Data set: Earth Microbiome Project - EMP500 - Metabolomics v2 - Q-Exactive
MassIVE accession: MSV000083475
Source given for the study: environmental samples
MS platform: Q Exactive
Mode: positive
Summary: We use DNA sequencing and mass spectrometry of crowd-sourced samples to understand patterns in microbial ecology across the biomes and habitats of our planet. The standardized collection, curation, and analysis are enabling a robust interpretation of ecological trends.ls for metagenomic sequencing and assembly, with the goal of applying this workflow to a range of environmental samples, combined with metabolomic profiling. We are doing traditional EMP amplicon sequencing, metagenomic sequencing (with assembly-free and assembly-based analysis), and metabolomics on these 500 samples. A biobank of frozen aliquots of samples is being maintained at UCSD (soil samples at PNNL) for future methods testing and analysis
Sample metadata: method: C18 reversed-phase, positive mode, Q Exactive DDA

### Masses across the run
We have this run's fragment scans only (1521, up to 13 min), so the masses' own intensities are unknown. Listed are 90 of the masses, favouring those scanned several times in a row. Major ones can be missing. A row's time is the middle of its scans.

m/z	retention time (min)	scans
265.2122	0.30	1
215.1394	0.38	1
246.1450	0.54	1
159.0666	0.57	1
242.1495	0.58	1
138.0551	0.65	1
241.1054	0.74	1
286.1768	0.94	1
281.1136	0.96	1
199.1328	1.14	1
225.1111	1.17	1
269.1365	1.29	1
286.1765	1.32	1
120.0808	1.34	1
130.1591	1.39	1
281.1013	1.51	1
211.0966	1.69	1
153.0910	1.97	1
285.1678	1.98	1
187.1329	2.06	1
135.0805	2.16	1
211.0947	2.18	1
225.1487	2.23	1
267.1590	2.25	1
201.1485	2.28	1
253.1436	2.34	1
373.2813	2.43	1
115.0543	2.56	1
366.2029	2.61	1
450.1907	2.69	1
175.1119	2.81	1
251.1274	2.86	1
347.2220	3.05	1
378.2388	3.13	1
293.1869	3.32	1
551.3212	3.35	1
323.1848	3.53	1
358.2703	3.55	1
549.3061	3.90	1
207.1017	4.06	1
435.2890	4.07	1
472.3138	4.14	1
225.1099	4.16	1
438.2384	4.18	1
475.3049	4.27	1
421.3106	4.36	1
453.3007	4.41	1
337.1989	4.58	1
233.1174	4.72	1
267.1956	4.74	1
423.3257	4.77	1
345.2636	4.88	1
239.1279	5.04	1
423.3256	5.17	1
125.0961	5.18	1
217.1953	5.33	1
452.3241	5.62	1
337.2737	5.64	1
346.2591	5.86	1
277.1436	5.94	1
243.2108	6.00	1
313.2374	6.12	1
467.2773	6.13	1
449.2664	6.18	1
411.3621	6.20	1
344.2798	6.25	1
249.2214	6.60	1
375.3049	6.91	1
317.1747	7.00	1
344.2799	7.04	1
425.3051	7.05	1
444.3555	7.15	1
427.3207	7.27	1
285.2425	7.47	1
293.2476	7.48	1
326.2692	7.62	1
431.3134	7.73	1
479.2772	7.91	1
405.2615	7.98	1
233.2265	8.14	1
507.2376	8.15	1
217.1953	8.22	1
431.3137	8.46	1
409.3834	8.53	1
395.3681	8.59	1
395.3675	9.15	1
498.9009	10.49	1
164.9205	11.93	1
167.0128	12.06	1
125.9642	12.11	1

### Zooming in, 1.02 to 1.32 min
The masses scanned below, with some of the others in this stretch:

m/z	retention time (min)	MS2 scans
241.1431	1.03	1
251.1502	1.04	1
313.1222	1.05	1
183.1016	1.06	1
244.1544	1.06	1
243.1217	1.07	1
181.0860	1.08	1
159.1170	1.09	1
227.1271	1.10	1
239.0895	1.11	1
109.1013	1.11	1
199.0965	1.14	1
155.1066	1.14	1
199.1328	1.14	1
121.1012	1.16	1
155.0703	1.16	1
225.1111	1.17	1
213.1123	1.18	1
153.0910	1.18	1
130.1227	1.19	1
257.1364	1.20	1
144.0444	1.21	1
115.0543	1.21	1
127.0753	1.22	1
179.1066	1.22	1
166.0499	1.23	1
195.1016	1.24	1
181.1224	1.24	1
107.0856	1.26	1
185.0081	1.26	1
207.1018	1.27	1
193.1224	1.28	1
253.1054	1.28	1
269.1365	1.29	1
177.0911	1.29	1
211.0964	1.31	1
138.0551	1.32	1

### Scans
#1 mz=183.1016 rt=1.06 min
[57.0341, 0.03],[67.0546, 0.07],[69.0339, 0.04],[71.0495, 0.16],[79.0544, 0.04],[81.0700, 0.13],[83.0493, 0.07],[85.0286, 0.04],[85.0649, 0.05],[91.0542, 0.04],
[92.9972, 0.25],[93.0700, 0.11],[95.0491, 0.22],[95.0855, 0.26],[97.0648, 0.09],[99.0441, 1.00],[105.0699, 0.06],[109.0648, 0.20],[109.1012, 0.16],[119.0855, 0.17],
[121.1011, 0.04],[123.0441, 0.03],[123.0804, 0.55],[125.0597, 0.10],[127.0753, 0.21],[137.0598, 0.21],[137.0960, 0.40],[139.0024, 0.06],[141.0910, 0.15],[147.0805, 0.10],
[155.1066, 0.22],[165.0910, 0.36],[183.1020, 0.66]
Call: Composition C10H15O3+; not identified further. (p = 0.97).
Peak formulas, by exact mass:
  m/z 67.0546 C5H7+
  m/z 69.0339 C4H5O+
  m/z 71.0495 C4H7O+
  m/z 81.0700 C6H9+
  m/z 83.0493 C5H7O+
  m/z 85.0649 C5H9O+ (C5H6O2 lost)
  m/z 93.0700 C7H9+ (C3H6O3 lost)
  m/z 95.0491 C6H7O+ (C4H8O2 lost)
  m/z 95.0855 C7H11+ (C3H4O3 lost)
  m/z 97.0648 C6H9O+ (C4H6O2 lost)
  m/z 99.0441 C5H7O2+ (C5H8O lost)
  m/z 105.0699 C8H9+ (C2H6O3 lost)
  m/z 109.0648 C7H9O+ (C3H6O2 lost)
  m/z 109.1012 C8H13+ (C2H2O3 lost)
  m/z 119.0855 C9H11+ (CH2O2 + H2O lost)
  m/z 123.0804 C8H11O+ (C2H4O2 lost)
  m/z 125.0597 C7H9O2+ (C3H6O lost)
  m/z 127.0753 C7H11O2+ (C3H4O lost)
  m/z 137.0598 C8H9O2+ (C2H6O lost)
  m/z 137.0960 C9H13O+ (CH2O2 lost)
  m/z 141.0910 C8H13O2+ (C2H2O lost)
  m/z 147.0805 C10H11O+ (2 H2O lost)
  m/z 155.1066 C9H15O2+ (CO lost)
  m/z 165.0910 C10H13O2+ (H2O lost)
  m/z 183.1020 precursor

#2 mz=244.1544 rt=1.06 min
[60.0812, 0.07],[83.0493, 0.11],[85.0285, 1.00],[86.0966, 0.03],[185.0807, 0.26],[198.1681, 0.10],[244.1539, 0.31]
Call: Lipid CAR 5:1 (C12H22NO4, [M]+), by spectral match. Belongs to acylcarnitine.
Peak formulas, by exact mass:
  m/z 60.0812 C3H10N+
  m/z 83.0493 C5H7O+
  m/z 85.0285 C4H5O2+
  m/z 185.0807 C9H13O4+ (C3H9N lost)
  m/z 244.1539 precursor

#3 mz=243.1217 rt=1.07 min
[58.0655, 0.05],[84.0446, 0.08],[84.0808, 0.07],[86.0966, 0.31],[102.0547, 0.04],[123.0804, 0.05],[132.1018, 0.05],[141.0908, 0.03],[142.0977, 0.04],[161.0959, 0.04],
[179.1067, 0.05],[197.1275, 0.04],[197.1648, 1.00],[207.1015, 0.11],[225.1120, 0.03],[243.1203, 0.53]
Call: Mass differences fit 2 H2O to 207.1015. Small ions: 132.1018 C6H14NO2+, 86.0966 C5H12N+, 84.0808 C5H10N+, 84.0446 C4H6NO+. Commonly read as 86.0966 (leucine or isoleucine immonium), though other structures fit.

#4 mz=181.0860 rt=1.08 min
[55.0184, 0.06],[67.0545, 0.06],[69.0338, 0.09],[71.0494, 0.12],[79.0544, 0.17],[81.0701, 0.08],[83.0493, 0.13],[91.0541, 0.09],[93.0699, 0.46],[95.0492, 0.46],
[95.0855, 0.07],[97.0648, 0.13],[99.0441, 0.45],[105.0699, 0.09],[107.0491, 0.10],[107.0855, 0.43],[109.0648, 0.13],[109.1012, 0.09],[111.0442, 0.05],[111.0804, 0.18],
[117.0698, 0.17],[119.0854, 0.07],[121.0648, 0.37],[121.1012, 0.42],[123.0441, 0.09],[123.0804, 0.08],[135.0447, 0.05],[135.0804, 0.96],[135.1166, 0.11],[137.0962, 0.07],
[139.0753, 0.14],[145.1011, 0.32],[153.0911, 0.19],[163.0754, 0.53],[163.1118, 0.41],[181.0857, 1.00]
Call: Composition C10H13O3+; not identified further. (p = 1.00).
Peak formulas, by exact mass:
  m/z 55.0184 C3H3O+
  m/z 67.0545 C5H7+
  m/z 69.0338 C4H5O+
  m/z 71.0494 C4H7O+
  m/z 79.0544 C6H7+
  m/z 81.0701 C6H9+
  m/z 83.0493 C5H7O+ (C5H6O2 lost)
  m/z 91.0541 C7H7+ (C3H6O3 lost)
  m/z 93.0699 C7H9+ (C3H4O3 lost)
  m/z 95.0492 C6H7O+ (C4H6O2 lost)
  m/z 95.0855 C7H11+ (C3H2O3 lost)
  m/z 97.0648 C6H9O+ (C4H4O2 lost)
  m/z 99.0441 C5H7O2+ (C5H6O lost)
  m/z 105.0699 C8H9+ (C2H4O3 lost)
  m/z 107.0491 C7H7O+ (C3H6O2 lost)
  m/z 107.0855 C8H11+ (C2H2O3 lost)
  m/z 109.0648 C7H9O+ (C3H4O2 lost)
  m/z 109.1012 C8H13+ (C2O3 lost)
  m/z 111.0442 C6H7O2+ (C4H6O lost)
  m/z 111.0804 C7H11O+ (C3H2O2 lost)
  m/z 117.0698 C9H9+ (CH2O2 + H2O lost)
  m/z 119.0854 C9H11+ (CH2O3 lost)
  m/z 121.0648 C8H9O+ (C2H4O2 lost)
  m/z 123.0441 C7H7O2+ (C3H6O lost)
  m/z 123.0804 C8H11O+ (C2H2O2 lost)
  m/z 135.0447 C8H7O2+ (C2H6O lost)
  m/z 135.0804 C9H11O+ (CH2O2 lost)
  m/z 137.0962 C9H13O+ (CO2 lost)
  m/z 139.0753 C8H11O2+ (C2H2O lost)
  m/z 153.0911 C9H13O2+ (CO lost)
  m/z 163.0754 C10H11O2+ (H2O lost)
  m/z 181.0857 precursor

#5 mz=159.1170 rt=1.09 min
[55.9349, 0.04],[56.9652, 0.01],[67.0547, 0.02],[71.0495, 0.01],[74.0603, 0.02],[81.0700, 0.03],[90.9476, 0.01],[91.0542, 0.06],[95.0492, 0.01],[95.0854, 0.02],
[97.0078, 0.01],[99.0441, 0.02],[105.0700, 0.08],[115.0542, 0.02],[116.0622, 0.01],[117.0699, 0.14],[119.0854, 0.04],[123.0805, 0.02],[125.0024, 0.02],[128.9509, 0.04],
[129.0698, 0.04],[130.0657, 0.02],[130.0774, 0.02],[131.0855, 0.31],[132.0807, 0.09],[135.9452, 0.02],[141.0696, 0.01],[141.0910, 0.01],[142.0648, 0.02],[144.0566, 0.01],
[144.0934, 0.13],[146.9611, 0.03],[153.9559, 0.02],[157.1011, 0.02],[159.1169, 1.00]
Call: Composition C12H15+; not identified further. (p = 1.00).
Peak formulas, by exact mass:
  m/z 67.0547 C5H7+ (C7H8 lost)
  m/z 81.0700 C6H9+ (C6H6 lost)
  m/z 91.0542 C7H7+ (C5H8 lost)
  m/z 95.0854 C7H11+ (C5H4 lost)
  m/z 105.0700 C8H9+ (C4H6 lost)
  m/z 115.0542 C9H7+ (C3H8 lost)
  m/z 117.0699 C9H9+ (C3H6 lost)
  m/z 119.0854 C9H11+ (C3H4 lost)
  m/z 129.0698 C10H9+ (C2H6 lost)
  m/z 144.0934 C11H12+•

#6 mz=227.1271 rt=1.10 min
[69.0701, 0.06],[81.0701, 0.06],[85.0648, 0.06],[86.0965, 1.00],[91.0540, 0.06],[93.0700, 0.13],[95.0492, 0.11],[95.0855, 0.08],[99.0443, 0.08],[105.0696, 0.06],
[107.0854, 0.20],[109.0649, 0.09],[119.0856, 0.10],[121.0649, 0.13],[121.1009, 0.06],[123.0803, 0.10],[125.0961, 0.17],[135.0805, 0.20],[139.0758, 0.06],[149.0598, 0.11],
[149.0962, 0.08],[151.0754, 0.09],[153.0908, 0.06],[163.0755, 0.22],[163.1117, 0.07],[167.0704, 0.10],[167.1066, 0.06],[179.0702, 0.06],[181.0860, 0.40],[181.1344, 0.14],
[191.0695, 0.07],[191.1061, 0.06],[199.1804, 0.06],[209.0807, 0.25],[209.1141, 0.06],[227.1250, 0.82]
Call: Mass differences fit C2H6O to 181.0860. Small ions: 167.0704 C9H11O3+, 163.1117 C11H15O+, 151.0754 C9H11O2+, 149.0962 C10H13O+, 139.0758 C8H11O2+, 135.0805 C9H11O+, 125.0961 C8H13O+, 123.0803 C8H11O+, 121.0649 C8H9O+, 119.0856 C9H11+, 109.0649 C7H9O+, 107.0854 C8H11+, 105.0696 C8H9+, 99.0443 C5H7O2+, 95.0855 C7H11+, 95.0492 C6H7O+, 93.0700 C7H9+, 91.0540 C7H7+, 86.0965 C5H12N+, 85.0648 C5H9O+, 81.0701 C6H9+, 69.0701 C5H9+. Commonly read as 86.0965 (leucine or isoleucine immonium), though other structures fit.

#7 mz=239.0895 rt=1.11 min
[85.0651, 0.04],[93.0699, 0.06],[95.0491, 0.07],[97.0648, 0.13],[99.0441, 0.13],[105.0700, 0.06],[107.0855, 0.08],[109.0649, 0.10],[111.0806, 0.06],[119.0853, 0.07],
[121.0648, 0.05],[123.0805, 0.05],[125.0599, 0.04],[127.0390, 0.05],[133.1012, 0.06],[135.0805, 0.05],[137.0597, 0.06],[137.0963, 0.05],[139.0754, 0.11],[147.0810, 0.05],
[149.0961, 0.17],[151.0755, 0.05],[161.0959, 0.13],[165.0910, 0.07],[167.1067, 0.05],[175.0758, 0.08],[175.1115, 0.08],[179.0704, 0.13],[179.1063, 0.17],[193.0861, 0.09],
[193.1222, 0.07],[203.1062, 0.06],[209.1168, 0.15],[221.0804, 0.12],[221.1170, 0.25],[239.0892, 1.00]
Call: Tentative composition C10H16NaO5+. This spectrum alone may not be enough to confirm it. (p = 0.64).
Peak formulas, by exact mass:
  m/z 85.0651 C5H9O+
  m/z 93.0699 C7H9+
  m/z 95.0491 C6H7O+
  m/z 97.0648 C6H9O+
  m/z 99.0441 C5H7O2+
  m/z 105.0700 C8H9+
  m/z 107.0855 C8H11+
  m/z 109.0649 C7H9O+
  m/z 111.0806 C7H11O+
  m/z 119.0853 C9H11+
  m/z 121.0648 C8H9O+
  m/z 123.0805 C8H11O+
  m/z 125.0599 C7H9O2+
  m/z 127.0390 C6H7O3+
  m/z 135.0805 C9H11O+
  m/z 137.0597 C8H9O2+
  m/z 137.0963 C9H13O+
  m/z 139.0754 C8H11O2+
  m/z 147.0810 C10H11O+
  m/z 151.0755 C9H11O2+
  m/z 165.0910 C10H13O2+
  m/z 179.0704 C10H11O3+
  m/z 239.0892 precursor

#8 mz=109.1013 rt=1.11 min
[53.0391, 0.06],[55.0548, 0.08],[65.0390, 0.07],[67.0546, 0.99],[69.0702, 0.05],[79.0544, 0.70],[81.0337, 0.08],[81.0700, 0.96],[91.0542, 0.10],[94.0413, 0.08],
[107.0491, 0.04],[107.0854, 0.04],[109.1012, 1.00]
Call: Composition C8H13+; not identified further. (p = 1.00).
Peak formulas, by exact mass:
  m/z 53.0391 C4H5+ (C4H8 lost)
  m/z 55.0548 C4H7+ (C4H6 lost)
  m/z 65.0390 C5H5+ (C3H8 lost)
  m/z 67.0546 C5H7+ (C3H6 lost)
  m/z 69.0702 C5H9+ (C3H4 lost)
  m/z 79.0544 C6H7+ (C2H6 lost)
  m/z 81.0700 C6H9+ (C2H4 lost)
  m/z 109.1012 precursor

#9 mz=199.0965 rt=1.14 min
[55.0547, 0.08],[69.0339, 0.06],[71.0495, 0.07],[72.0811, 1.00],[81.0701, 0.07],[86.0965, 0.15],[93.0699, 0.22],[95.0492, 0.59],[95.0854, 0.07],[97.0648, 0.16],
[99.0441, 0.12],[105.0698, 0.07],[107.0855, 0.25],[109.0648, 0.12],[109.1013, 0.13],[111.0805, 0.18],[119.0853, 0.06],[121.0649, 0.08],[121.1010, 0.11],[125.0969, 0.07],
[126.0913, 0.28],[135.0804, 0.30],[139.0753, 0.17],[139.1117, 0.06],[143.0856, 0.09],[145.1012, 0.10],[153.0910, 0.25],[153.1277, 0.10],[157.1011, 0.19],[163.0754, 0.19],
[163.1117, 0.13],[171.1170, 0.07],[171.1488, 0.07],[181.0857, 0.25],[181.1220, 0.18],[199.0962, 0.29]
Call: Mass differences fit H2O to 181.0857, 2 H2O to 163.0754, CH2O2 to 153.0910, CH2O2 + H2O to 135.0804. Small ions: 153.0910 C9H13O2+, 139.1117 C9H15O+, 139.0753 C8H11O2+, 135.0804 C9H11O+, 126.0913 C7H12NO+, 121.0649 C8H9O+, 119.0853 C9H11+, 111.0805 C7H11O+, 109.1013 C8H13+, 109.0648 C7H9O+, 107.0855 C8H11+, 105.0698 C8H9+, 99.0441 C5H7O2+, 97.0648 C6H9O+, 95.0854 C7H11+, 95.0492 C6H7O+, 93.0699 C7H9+, 81.0701 C6H9+, 71.0495 C4H7O+, 69.0339 C4H5O+.

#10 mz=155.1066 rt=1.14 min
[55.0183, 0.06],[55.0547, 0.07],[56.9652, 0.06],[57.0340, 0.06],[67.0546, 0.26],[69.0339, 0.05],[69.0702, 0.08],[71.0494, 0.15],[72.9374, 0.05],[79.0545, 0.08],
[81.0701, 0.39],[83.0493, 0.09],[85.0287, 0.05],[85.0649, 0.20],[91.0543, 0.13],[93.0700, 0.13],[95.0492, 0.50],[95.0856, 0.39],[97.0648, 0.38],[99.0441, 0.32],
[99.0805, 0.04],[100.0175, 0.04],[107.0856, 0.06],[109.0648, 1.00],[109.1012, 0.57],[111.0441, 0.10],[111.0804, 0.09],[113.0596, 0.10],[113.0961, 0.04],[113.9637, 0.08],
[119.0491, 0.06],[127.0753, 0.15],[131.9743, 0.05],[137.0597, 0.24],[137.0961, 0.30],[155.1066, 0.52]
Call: Likely formula C9H14O2 ([M+H]+, ion C9H15O2+). (p = 0.78).
Peak formulas, by exact mass:
  m/z 55.0183 C3H3O+
  m/z 55.0547 C4H7+
  m/z 57.0340 C3H5O+ (C6H10O lost)
  m/z 67.0546 C5H7+ (C4H8O2 lost)
  m/z 69.0339 C4H5O+ (C5H10O lost)
  m/z 69.0702 C5H9+ (C4H6O2 lost)
  m/z 71.0494 C4H7O+ (C5H8O lost)
  m/z 79.0545 C6H7+ (C3H8O2 lost)
  m/z 81.0701 C6H9+ (C3H6O2 lost)
  m/z 83.0493 C5H7O+ (C4H8O lost)
  m/z 85.0287 C4H5O2+ (C5H10 lost)
  m/z 85.0649 C5H9O+ (C4H6O lost)
  m/z 91.0543 C7H7+
  m/z 93.0700 C7H9+ (C2H6O2 lost)
  m/z 95.0492 C6H7O+ (C3H8O lost)
  m/z 95.0856 C7H11+ (C2H4O2 lost)
  m/z 97.0648 C6H9O+ (C3H6O lost)
  m/z 99.0441 C5H7O2+ (C4H8 lost)
  m/z 99.0805 C6H11O+ (C3H4O lost)
  m/z 107.0856 C8H11+ (CH4O2 lost)
  m/z 109.0648 C7H9O+ (C2H6O lost)
  m/z 109.1012 C8H13+ (CH2O2 lost)
  m/z 111.0441 C6H7O2+ (C3H8 lost)
  m/z 111.0804 C7H11O+ (C2H4O lost)
  m/z 113.0596 C6H9O2+ (C3H6 lost)
  m/z 113.0961 C7H13O+ (C2H2O lost)
  m/z 127.0753 C7H11O2+ (C2H4 lost)
  m/z 137.0961 C9H13O+ (H2O lost)
  m/z 155.1066 precursor

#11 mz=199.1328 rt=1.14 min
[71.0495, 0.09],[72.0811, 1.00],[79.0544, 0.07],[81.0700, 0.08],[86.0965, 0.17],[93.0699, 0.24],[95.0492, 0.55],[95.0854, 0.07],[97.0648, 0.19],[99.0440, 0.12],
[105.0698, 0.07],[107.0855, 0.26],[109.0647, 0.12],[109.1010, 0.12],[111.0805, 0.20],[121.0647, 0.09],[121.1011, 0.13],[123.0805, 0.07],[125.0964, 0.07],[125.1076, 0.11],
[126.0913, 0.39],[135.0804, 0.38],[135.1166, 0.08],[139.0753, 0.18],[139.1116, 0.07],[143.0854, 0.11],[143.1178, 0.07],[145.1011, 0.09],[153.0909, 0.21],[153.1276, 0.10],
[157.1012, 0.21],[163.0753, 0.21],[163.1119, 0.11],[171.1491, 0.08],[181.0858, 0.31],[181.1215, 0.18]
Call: Mass differences fit H2O to 181.1215, 2 H2O to 163.1119, CH2O2 to 153.1276, C2H6O to 153.0909. Small ions: 153.1276 C10H17O+, 153.0909 C9H13O2+, 143.1178 C7H15N2O+, 139.1116 C9H15O+, 139.0753 C8H11O2+, 126.0913 C7H12NO+, 125.1076 C7H13N2+, 125.0964 C8H13O+, 123.0805 C8H11O+, 111.0805 C7H11O+, 109.1010 C8H13+, 109.0647 C7H9O+, 107.0855 C8H11+, 99.0440 C5H7O2+, 97.0648 C6H9O+, 95.0854 C7H11+, 95.0492 C6H7O+, 93.0699 C7H9+, 81.0700 C6H9+, 79.0544 C6H7+, 71.0495 C4H7O+.

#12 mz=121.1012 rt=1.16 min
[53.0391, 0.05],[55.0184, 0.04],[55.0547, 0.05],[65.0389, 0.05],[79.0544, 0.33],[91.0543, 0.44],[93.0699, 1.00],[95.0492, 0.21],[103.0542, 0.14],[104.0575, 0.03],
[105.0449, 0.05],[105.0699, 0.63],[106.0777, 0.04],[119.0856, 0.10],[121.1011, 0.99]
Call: Composition C9H13+; not identified further. (p = 1.00).
Possible structures for C9H14O [M+H-H2O]+ (probability):
  2-methylocta-3,5,7-trien-2-ol, C=CC=CC=CC(C)(C)O, p=0.11
  nona-3,5,7-trien-2-ol, CC=CC=CC=CC(C)O, p=0.09
  2,6-dimethylhept-5-en-3-yn-2-ol, CC(C)=CC#CC(C)(C)O, p=0.04
  other, p=0.76
Peak formulas, by exact mass:
  m/z 53.0391 C4H5+ (C5H8 lost)
  m/z 55.0547 C4H7+ (C5H6 lost)
  m/z 65.0389 C5H5+ (C4H8 lost)
  m/z 79.0544 C6H7+ (C3H6 lost)
  m/z 91.0543 C7H7+ (C2H6 lost)
  m/z 93.0699 C7H9+ (C2H4 lost)
  m/z 105.0699 C8H9+ (CH4 lost)

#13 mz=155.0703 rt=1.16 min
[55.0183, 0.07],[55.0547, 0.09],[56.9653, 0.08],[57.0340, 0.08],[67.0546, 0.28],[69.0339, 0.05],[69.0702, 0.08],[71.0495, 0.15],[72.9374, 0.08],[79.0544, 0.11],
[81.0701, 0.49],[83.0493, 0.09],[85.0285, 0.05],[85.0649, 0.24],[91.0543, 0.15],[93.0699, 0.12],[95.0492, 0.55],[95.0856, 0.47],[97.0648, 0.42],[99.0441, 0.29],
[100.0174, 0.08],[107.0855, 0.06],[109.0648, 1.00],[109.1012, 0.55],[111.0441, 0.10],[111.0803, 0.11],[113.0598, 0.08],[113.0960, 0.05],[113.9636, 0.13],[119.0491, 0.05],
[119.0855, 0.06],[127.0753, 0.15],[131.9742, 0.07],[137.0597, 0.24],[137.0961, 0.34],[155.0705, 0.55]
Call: Composition C8H11O3+; not identified further. (p = 0.99).
Peak formulas, by exact mass:
  m/z 55.0183 C3H3O+
  m/z 55.0547 C4H7+
  m/z 57.0340 C3H5O+ (C5H6O2 lost)
  m/z 67.0546 C5H7+ (C3H4O3 lost)
  m/z 69.0339 C4H5O+ (C4H6O2 lost)
  m/z 69.0702 C5H9+ (C3H2O3 lost)
  m/z 71.0495 C4H7O+ (C4H4O2 lost)
  m/z 79.0544 C6H7+ (C2H4O3 lost)
  m/z 81.0701 C6H9+ (C2H2O3 lost)
  m/z 83.0493 C5H7O+ (C3H4O2 lost)
  m/z 85.0285 C4H5O2+ (C4H6O lost)
  m/z 85.0649 C5H9O+ (C3H2O2 lost)
  m/z 91.0543 C7H7+ (CH2O2 + H2O lost)
  m/z 93.0699 C7H9+ (CH2O3 lost)
  m/z 95.0492 C6H7O+ (C2H4O2 lost)
  m/z 97.0648 C6H9O+ (C2H2O2 lost)
  m/z 99.0441 C5H7O2+ (C3H4O lost)
  m/z 109.0648 C7H9O+ (CH2O2 lost)
  m/z 111.0441 C6H7O2+ (C2H4O lost)
  m/z 111.0803 C7H11O+ (CO2 lost)
  m/z 113.0598 C6H9O2+ (C2H2O lost)
  m/z 119.0491 C8H7O+ (2 H2O lost)
  m/z 127.0753 C7H11O2+ (CO lost)
  m/z 137.0597 C8H9O2+ (H2O lost)
  m/z 155.0705 precursor

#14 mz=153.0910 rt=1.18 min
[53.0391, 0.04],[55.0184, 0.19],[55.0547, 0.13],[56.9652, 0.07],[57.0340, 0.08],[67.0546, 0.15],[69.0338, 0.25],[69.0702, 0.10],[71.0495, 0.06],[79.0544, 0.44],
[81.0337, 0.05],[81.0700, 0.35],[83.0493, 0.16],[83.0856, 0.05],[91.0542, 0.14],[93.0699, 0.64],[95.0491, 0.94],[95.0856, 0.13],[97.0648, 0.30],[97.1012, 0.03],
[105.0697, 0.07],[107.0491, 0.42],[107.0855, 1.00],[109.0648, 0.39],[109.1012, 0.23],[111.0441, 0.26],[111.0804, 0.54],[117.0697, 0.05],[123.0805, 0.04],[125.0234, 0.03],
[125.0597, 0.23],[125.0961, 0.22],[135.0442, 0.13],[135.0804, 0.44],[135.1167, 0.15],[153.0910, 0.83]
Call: Composition C9H13O2+; not identified further. (p = 1.00).
Peak formulas, by exact mass:
  m/z 55.0184 C3H3O+ (C6H10O lost)
  m/z 55.0547 C4H7+ (C5H6O2 lost)
  m/z 57.0340 C3H5O+ (C6H8O lost)
  m/z 67.0546 C5H7+ (C4H6O2 lost)
  m/z 69.0338 C4H5O+ (C5H8O lost)
  m/z 69.0702 C5H9+ (C4H4O2 lost)
  m/z 71.0495 C4H7O+ (C5H6O lost)
  m/z 79.0544 C6H7+ (C3H6O2 lost)
  m/z 81.0337 C5H5O+ (C4H8O lost)
  m/z 81.0700 C6H9+ (C3H4O2 lost)
  m/z 83.0493 C5H7O+ (C4H6O lost)
  m/z 83.0856 C6H11+ (C3H2O2 lost)
  m/z 91.0542 C7H7+ (C2H6O2 lost)
  m/z 93.0699 C7H9+ (C2H4O2 lost)
  m/z 95.0491 C6H7O+ (C3H6O lost)
  m/z 95.0856 C7H11+ (C2H2O2 lost)
  m/z 97.0648 C6H9O+ (C3H4O lost)
  m/z 105.0697 C8H9+ (CH4O2 lost)
  m/z 107.0491 C7H7O+ (C2H6O lost)
  m/z 107.0855 C8H11+ (CH2O2 lost)
  m/z 109.0648 C7H9O+ (C2H4O lost)
  m/z 109.1012 C8H13+ (CO2 lost)
  m/z 111.0441 C6H7O2+ (C3H6 lost)
  m/z 111.0804 C7H11O+ (C2H2O lost)
  m/z 117.0697 C9H9+ (2 H2O lost)
  m/z 125.0597 C7H9O2+ (C2H4 lost)
  m/z 125.0961 C8H13O+ (CO lost)
  m/z 135.0804 C9H11O+ (H2O lost)
  m/z 153.0910 precursor

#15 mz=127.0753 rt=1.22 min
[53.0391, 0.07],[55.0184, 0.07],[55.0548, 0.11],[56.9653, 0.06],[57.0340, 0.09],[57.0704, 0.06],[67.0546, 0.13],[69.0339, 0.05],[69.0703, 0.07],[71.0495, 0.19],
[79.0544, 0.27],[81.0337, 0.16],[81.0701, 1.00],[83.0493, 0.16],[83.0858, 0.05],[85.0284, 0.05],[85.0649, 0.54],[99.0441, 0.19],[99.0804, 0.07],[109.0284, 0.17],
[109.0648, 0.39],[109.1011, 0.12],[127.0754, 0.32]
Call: Likely formula C7H10O2 ([M+H]+, ion C7H11O2+). (p = 0.75).
Peak formulas, by exact mass:
  m/z 53.0391 C4H5+ (C3H6O2 lost)
  m/z 55.0184 C3H3O+ (C4H8O lost)
  m/z 55.0548 C4H7+ (C3H4O2 lost)
  m/z 57.0340 C3H5O+ (C4H6O lost)
  m/z 57.0704 C4H9+ (C3H2O2 lost)
  m/z 67.0546 C5H7+ (C2H4O2 lost)
  m/z 69.0339 C4H5O+ (C3H6O lost)
  m/z 69.0703 C5H9+ (C2H2O2 lost)
  m/z 71.0495 C4H7O+ (C3H4O lost)
  m/z 79.0544 C6H7+ (CH4O2 lost)
  m/z 81.0337 C5H5O+ (C2H6O lost)
  m/z 81.0701 C6H9+ (CH2O2 lost)
  m/z 83.0493 C5H7O+ (C2H4O lost)
  m/z 83.0858 C6H11+ (CO2 lost)
  m/z 85.0284 C4H5O2+ (C3H6 lost)
  m/z 85.0649 C5H9O+ (C2H2O lost)
  m/z 99.0441 C5H7O2+ (C2H4 lost)
  m/z 99.0804 C6H11O+ (CO lost)
  m/z 109.0648 C7H9O+ (H2O lost)
  m/z 127.0754 precursor

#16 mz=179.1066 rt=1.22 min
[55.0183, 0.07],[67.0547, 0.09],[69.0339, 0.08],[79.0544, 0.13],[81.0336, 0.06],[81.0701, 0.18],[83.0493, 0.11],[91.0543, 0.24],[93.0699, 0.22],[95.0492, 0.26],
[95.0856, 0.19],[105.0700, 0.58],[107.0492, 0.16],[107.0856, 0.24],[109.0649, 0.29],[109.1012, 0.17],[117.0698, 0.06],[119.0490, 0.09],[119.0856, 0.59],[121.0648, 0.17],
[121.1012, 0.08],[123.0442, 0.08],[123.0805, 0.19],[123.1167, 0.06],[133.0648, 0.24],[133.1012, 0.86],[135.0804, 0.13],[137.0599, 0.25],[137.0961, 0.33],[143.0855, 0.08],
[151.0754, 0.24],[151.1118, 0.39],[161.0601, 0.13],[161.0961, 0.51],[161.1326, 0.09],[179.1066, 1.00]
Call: Composition C11H15O2+; not identified further. (p = 1.00).
Peak formulas, by exact mass:
  m/z 55.0183 C3H3O+
  m/z 67.0547 C5H7+
  m/z 69.0339 C4H5O+
  m/z 79.0544 C6H7+
  m/z 81.0336 C5H5O+ (C6H10O lost)
  m/z 81.0701 C6H9+ (C5H6O2 lost)
  m/z 83.0493 C5H7O+ (C6H8O lost)
  m/z 91.0543 C7H7+ (C4H8O2 lost)
  m/z 93.0699 C7H9+ (C4H6O2 lost)
  m/z 95.0492 C6H7O+ (C5H8O lost)
  m/z 95.0856 C7H11+ (C4H4O2 lost)
  m/z 105.0700 C8H9+ (C3H6O2 lost)
  m/z 107.0492 C7H7O+ (C4H8O lost)
  m/z 107.0856 C8H11+ (C3H4O2 lost)
  m/z 109.0649 C7H9O+ (C4H6O lost)
  m/z 109.1012 C8H13+ (C3H2O2 lost)
  m/z 117.0698 C9H9+ (C2H6O2 lost)
  m/z 119.0490 C8H7O+ (C3H8O lost)
  m/z 119.0856 C9H11+ (C2H4O2 lost)
  m/z 121.0648 C8H9O+ (C3H6O lost)
  m/z 123.0442 C7H7O2+ (C4H8 lost)
  m/z 123.0805 C8H11O+ (C3H4O lost)
  m/z 123.1167 C9H15+ (C2O2 lost)
  m/z 133.0648 C9H9O+ (C2H6O lost)
  m/z 135.0804 C9H11O+ (C2H4O lost)
  m/z 137.0599 C8H9O2+ (C3H6 lost)
  m/z 137.0961 C9H13O+ (C2H2O lost)
  m/z 143.0855 C11H11+ (2 H2O lost)
  m/z 151.0754 C9H11O2+ (C2H4 lost)
  m/z 151.1118 C10H15O+ (CO lost)
  m/z 161.0961 C11H13O+ (H2O lost)
  m/z 179.1066 precursor

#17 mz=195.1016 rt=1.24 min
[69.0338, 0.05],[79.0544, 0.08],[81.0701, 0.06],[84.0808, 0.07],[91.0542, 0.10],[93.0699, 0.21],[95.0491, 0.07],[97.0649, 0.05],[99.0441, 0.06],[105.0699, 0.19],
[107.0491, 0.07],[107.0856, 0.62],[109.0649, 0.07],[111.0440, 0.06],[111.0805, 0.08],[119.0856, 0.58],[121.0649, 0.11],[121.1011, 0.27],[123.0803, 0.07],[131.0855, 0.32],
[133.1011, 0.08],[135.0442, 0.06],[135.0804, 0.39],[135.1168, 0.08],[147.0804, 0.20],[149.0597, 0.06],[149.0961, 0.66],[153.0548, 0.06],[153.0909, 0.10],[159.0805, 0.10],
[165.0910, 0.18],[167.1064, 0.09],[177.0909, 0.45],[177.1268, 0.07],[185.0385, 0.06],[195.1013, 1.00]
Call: Composition C11H15O3+; not identified further. (p = 1.00).
Peak formulas, by exact mass:
  m/z 69.0338 C4H5O+
  m/z 79.0544 C6H7+
  m/z 81.0701 C6H9+
  m/z 91.0542 C7H7+
  m/z 93.0699 C7H9+
  m/z 95.0491 C6H7O+
  m/z 97.0649 C6H9O+ (C5H6O2 lost)
  m/z 99.0441 C5H7O2+ (C6H8O lost)
  m/z 105.0699 C8H9+ (C3H6O3 lost)
  m/z 107.0491 C7H7O+ (C4H8O2 lost)
  m/z 107.0856 C8H11+ (C3H4O3 lost)
  m/z 109.0649 C7H9O+ (C4H6O2 lost)
  m/z 111.0440 C6H7O2+ (C5H8O lost)
  m/z 111.0805 C7H11O+ (C4H4O2 lost)
  m/z 119.0856 C9H11+ (C2H4O3 lost)
  m/z 121.0649 C8H9O+ (C3H6O2 lost)
  m/z 123.0803 C8H11O+ (C3H4O2 lost)
  m/z 135.0442 C8H7O2+ (C3H8O lost)
  m/z 135.0804 C9H11O+ (C2H4O2 lost)
  m/z 147.0804 C10H11O+ (CH4O2 lost)
  m/z 149.0597 C9H9O2+ (C2H6O lost)
  m/z 149.0961 C10H13O+ (CH2O2 lost)
  m/z 153.0548 C8H9O3+ (C3H6 lost)
  m/z 153.0909 C9H13O2+ (C2H2O lost)
  m/z 159.0805 C11H11O+ (2 H2O lost)
  m/z 165.0910 C10H13O2+ (CH2O lost)
  m/z 167.1064 C10H15O2+ (CO lost)
  m/z 177.0909 C11H13O2+ (H2O lost)
  m/z 195.1013 precursor

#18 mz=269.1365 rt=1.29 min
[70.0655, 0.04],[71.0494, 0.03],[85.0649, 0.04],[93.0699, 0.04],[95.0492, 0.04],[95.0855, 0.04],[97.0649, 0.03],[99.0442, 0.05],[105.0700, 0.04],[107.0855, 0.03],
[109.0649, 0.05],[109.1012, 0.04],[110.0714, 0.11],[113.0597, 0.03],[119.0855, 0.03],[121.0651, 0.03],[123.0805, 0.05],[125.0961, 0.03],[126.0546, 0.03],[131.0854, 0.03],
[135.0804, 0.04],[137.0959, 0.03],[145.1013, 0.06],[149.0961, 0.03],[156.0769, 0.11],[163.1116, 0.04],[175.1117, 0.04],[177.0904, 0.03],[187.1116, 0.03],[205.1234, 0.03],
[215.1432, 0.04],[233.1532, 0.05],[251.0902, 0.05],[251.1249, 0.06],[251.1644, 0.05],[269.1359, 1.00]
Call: Mass differences fit H2O to 251.1249. Small ions: 163.1116 C11H15O+, 156.0769 C6H10N3O2+, 149.0961 C10H13O+, 137.0959 C9H13O+, 135.0804 C9H11O+, 125.0961 C8H13O+, 123.0805 C8H11O+, 119.0855 C9H11+, 113.0597 C6H9O2+, 110.0714 C5H8N3+, 109.1012 C8H13+, 109.0649 C7H9O+, 107.0855 C8H11+, 105.0700 C8H9+, 99.0442 C5H7O2+, 97.0649 C6H9O+, 95.0855 C7H11+, 95.0492 C6H7O+, 93.0699 C7H9+, 85.0649 C5H9O+, 71.0494 C4H7O+, 70.0655 C4H8N+. Commonly read as 110.0714 (histidine immonium), 70.0655 (proline immonium), though other structures fit. Formula candidates: C10H17N6O3+, score 0.26.

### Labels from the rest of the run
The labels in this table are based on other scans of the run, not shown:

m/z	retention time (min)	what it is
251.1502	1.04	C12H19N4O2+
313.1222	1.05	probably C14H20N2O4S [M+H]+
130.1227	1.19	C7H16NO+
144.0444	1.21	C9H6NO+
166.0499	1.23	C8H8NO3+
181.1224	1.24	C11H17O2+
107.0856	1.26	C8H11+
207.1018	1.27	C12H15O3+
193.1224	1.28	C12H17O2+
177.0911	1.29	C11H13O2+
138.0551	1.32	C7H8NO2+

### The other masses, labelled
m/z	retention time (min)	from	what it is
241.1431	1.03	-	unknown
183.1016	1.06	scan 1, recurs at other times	C10H15O3+ (perhaps background, or a peak's tail)
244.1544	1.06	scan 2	putatively CAR 5:1, C12H22NO4 [M]+
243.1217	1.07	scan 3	unknown
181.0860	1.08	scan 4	C10H13O3+
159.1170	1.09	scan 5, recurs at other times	C12H15+ (perhaps background, or a peak's tail)
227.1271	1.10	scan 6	unknown
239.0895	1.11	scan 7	tentatively C10H16NaO5+
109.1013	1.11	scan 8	C8H13+
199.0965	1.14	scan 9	unknown
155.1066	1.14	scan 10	probably C9H14O2 [M+H]+
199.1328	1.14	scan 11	unknown
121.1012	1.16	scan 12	C9H13+
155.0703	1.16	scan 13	C8H11O3+
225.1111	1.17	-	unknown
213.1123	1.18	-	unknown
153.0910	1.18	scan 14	C9H13O2+
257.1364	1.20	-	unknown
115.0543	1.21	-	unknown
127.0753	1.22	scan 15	probably C7H10O2 [M+H]+
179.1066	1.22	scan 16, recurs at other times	C11H15O2+ (perhaps background, or a peak's tail)
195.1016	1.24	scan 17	C11H15O3+
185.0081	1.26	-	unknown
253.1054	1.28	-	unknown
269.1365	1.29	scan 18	unknown
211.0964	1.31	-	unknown